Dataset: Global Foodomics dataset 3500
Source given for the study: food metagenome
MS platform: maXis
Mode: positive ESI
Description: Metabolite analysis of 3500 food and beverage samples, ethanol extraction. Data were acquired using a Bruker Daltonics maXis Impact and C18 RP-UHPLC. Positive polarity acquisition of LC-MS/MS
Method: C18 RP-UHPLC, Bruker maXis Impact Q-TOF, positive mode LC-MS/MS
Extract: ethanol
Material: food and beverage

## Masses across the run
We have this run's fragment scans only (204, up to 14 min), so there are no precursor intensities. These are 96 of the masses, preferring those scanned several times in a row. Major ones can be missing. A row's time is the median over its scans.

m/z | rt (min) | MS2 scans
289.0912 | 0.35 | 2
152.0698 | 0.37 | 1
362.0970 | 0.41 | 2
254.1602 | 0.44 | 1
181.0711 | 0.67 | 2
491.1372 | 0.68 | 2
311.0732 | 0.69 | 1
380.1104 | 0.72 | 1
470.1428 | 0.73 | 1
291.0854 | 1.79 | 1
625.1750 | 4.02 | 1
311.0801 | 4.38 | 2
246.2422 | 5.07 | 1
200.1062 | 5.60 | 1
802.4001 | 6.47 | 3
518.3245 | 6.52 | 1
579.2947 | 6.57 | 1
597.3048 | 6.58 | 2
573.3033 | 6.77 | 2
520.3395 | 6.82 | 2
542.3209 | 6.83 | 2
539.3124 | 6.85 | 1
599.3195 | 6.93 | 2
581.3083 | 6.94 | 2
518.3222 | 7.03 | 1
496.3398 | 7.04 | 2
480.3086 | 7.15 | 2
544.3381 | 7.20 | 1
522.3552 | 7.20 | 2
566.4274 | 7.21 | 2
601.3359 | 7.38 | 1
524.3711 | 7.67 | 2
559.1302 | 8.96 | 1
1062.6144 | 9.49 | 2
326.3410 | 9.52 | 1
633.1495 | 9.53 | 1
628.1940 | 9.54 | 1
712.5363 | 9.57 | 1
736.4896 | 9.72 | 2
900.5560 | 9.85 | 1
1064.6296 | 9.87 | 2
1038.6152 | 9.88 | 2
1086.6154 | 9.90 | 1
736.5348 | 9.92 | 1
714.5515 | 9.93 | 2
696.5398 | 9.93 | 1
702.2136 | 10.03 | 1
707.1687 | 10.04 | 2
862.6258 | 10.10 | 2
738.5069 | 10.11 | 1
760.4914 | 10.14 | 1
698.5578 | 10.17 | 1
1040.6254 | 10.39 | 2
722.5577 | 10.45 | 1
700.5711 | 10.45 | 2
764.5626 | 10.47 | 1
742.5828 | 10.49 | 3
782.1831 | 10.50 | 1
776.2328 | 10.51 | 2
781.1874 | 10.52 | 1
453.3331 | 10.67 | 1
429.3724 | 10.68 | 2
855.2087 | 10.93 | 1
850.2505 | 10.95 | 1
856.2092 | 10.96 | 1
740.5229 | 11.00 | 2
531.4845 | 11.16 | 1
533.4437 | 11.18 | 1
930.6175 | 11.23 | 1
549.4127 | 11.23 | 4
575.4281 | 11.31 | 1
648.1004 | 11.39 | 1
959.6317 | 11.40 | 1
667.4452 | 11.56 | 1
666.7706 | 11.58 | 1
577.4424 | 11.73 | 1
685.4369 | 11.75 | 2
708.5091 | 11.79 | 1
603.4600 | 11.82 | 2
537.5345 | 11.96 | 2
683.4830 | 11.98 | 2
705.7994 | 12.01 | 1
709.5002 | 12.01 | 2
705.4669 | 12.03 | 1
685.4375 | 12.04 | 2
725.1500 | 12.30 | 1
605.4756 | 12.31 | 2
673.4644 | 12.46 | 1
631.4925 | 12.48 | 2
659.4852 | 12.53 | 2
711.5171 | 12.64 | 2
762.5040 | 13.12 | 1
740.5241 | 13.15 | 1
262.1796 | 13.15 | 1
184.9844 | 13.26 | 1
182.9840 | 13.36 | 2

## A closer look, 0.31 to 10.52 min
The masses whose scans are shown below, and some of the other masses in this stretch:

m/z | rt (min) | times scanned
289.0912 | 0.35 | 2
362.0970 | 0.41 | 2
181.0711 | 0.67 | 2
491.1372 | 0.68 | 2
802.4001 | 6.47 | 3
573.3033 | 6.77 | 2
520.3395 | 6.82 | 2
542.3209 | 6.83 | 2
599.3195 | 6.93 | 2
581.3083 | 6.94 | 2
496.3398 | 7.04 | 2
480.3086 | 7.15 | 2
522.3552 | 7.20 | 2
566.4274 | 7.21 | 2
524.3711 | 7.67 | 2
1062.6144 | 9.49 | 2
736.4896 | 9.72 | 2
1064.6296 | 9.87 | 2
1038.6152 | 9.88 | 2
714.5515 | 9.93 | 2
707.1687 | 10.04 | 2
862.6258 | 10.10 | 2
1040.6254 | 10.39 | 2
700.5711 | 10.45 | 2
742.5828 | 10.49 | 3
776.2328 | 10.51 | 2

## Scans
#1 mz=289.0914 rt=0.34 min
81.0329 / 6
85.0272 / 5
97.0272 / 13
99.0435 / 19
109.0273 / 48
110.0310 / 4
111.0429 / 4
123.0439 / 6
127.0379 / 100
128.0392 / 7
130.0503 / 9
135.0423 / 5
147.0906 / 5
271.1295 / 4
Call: The ion is C12H17O8+. Estimated probability 1.00.
Assigned peaks: 81.0329 C5H5O+; 85.0272 C4H5O2+; 97.0272 C5H5O2+; 99.0435 C5H7O2+; 109.0273 C6H5O2+; 111.0429 C6H7O2+; 123.0439 C7H7O2+; 127.0379 C6H7O3+; 135.0423 C8H7O2+

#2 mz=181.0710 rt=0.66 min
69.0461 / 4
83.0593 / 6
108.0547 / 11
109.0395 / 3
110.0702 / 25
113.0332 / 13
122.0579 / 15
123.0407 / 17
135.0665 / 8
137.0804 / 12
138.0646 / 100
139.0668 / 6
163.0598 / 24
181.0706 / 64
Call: C7H8N4O2, seen as [M+H]+. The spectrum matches Theobromine, O=c1[nH]c(=O)n(C)c2ncn(C)c12 (MSI level 2).
Assigned peaks: 83.0593 C4H7N2+ (C3H2N2O2 lost); 108.0547 C5H6N3+ (C2H3NO2 lost); 109.0395 C5H5N2O+ (C2H4N2O lost); 110.0702 C5H8N3+ (C2HNO2 lost); 113.0332 C4H5N2O2+ (C3H4N2 lost); 123.0407 C5H5N3O+•; 135.0665 C6H7N4+ (CH2O2 lost); 137.0804 C6H9N4+ (CO2 lost); 138.0646 C6H8N3O+ (HNCO lost); 163.0598 C7H7N4O+ (H2O lost); 181.0706 C7H9N4O2+ (precursor)

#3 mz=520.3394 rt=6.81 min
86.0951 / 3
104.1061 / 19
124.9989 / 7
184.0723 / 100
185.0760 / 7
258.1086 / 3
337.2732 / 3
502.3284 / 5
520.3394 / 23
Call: Lipid: LPC 18:2 (C26H50NO7P, [M+H]+).
Assigned peaks: 104.1061 C5H14NO+; 124.9989 C2H6O4P+; 184.0723 C5H15NO4P+; 502.3284 C26H49NO6P+ (H2O lost); 520.3394 C26H51NO7P+ (precursor)

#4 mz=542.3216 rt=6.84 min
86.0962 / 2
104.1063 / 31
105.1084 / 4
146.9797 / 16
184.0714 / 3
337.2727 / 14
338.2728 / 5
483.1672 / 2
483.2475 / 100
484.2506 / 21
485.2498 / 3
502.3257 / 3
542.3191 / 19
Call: Comes out with scan 3, and together they fit one molecule, C26H50NO7P, as [M+H]+ there and [M+Na]+ here. The ion is then C26H50NNaO7P+.
Assigned peaks: 104.1063 C5H14NO+; 146.9797 C2H5NaO4P+; 337.2727 C21H37O3+; 483.2475 C23H41NaO7P+ (C3H9N lost); 542.3191 C26H50NNaO7P+ (precursor)

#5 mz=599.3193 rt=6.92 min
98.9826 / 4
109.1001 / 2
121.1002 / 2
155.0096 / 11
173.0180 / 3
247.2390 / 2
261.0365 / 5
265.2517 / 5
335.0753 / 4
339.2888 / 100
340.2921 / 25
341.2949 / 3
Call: Ion C27H52O12P+, likely [M+H]+ of C27H51O12P; structure open. Estimated probability 0.99. Class: Glycerophospholipids.
Assigned peaks: 98.9826 H4O4P+; 155.0096 C3H8O5P+; 265.2517 C18H33O+; 339.2888 C21H39O3+

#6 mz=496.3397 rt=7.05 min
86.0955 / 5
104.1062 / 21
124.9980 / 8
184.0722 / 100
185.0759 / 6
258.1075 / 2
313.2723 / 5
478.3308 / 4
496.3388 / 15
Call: Level 3: LPC 16:0 | C24H50NO7P | [M+H]+.
Assigned peaks: 86.0955 C5H12N+; 104.1062 C5H14NO+; 124.9980 C2H6O4P+; 184.0722 C5H15NO4P+; 313.2723 C19H37O3+; 496.3388 C24H51NO7P+ (precursor)

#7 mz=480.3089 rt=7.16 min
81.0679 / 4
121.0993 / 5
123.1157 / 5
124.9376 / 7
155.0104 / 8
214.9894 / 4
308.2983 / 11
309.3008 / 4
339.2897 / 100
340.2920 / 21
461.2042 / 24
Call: Fragments are those of a lysophosphatidylethanolamine. Mass fits LPE 18:1, C23H46NO7P, as [M+H]+. The chain is known only by its carbons and double bonds.
Assigned peaks: 121.0993 C9H13+; 123.1157 C9H15+

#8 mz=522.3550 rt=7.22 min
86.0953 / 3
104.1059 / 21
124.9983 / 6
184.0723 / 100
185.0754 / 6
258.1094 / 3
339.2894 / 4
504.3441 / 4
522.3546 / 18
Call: Level 3: LPC 18:1 | C26H52NO7P | [M+H]+.
Assigned peaks: 104.1059 C5H14NO+; 124.9983 C2H6O4P+; 184.0723 C5H15NO4P+; 504.3441 C26H51NO6P+ (H2O lost); 522.3546 C26H53NO7P+ (precursor)

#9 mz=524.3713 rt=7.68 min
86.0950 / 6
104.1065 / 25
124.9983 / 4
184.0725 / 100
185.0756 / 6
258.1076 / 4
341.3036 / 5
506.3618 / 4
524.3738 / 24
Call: Lipid: LPC 18:0 (C26H54NO7P, [M+H]+).
Assigned peaks: 86.0950 C5H12N+; 104.1065 C5H14NO+; 184.0725 C5H15NO4P+; 341.3036 C21H41O3+

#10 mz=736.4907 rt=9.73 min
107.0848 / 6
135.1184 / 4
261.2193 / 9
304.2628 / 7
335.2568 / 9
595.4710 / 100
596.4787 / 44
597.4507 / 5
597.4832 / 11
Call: Lipid: PE 36:6 (C41H70NO8P, [M+H]+).
Assigned peaks: 107.0848 C8H11+; 261.2193 C18H29O+; 304.2628 C20H34NO+; 335.2568 C21H35O3+; 595.4710 C39H63O4+; 596.4787 C35H67NO4P+; 597.4507 C38H61O5+

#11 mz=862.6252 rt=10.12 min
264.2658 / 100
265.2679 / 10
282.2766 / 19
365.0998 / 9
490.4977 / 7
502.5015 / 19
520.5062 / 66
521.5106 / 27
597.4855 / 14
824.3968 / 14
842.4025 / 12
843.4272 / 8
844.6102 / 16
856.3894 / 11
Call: [M+H]+ of C46H87NO13. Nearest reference: Hex2Cer 18:1;O2/16:0; the fit is partial.
Assigned peaks: 264.2658 C18H34N+; 282.2766 C18H36NO+; 490.4977 C33H64NO+; 520.5062 C34H66NO2+

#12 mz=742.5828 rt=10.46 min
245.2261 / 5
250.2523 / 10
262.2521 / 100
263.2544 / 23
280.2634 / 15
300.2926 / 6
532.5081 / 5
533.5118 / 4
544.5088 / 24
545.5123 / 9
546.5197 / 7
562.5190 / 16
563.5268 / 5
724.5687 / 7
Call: Ion C42H80NO9+, likely [M+H]+ of C42H79NO9; structure open. Estimated probability 1.00. Class: Sphingolipids.
Assigned peaks: 245.2261 C18H29+; 250.2523 C17H32N+; 262.2521 C18H32N+; 280.2634 C18H34NO+; 532.5081 C35H66NO2+; 544.5088 C36H66NO2+; 546.5197 C36H68NO2+; 562.5190 C36H68NO3+; 724.5687 C42H78NO8+ (H2O lost)

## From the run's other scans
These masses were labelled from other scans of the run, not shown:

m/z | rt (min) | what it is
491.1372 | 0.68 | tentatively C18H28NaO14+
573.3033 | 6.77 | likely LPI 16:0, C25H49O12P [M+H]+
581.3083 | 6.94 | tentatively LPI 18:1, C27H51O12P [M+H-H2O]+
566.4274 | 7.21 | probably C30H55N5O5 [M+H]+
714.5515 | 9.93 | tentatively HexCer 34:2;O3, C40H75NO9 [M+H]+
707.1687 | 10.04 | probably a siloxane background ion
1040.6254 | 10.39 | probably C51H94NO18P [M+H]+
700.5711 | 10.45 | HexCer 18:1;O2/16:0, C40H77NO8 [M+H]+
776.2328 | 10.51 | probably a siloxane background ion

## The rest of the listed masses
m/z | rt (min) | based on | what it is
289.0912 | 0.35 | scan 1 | C12H17O8+
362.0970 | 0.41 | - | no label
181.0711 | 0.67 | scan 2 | putatively Theobromine, C7H8N4O2 [M+H]+
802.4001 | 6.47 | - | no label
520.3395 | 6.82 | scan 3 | LPC 18:2, C26H50NO7P [M+H]+
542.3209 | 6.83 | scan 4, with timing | probably [M+Na]+ of the molecule that gives 520.3395 (LPC 18:2)
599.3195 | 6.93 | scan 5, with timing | probably [M+H]+ of the molecule that gives 581.3083 (tentatively LPI 18:1)
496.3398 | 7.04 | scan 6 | LPC 16:0, C24H50NO7P [M+H]+
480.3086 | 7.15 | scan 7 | LPE 18:1, C23H46NO7P [M+H]+
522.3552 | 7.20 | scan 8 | LPC 18:1, C26H52NO7P [M+H]+
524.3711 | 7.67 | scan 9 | LPC 18:0, C26H54NO7P [M+H]+
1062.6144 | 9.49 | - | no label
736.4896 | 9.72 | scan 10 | PE 36:6, C41H70NO8P [M+H]+
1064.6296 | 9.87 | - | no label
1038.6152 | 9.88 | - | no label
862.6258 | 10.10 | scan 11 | tentatively Hex2Cer 18:1;O2/16:0 or an isomer, C46H87NO13 [M+H]+
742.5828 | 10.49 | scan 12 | probably C42H79NO9 [M+H]+

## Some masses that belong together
- At 6.82 min, 2 masses probably come from one molecule, LPC 18:2 (C26H50NO7P): 520.3395 [M+H]+ and 542.3209 [M+Na]+.
- At 6.94 min, 2 masses probably come from one molecule, tentatively LPI 18:1 (C27H51O12P): 581.3083 [M+H-H2O]+ and 599.3195 [M+H]+.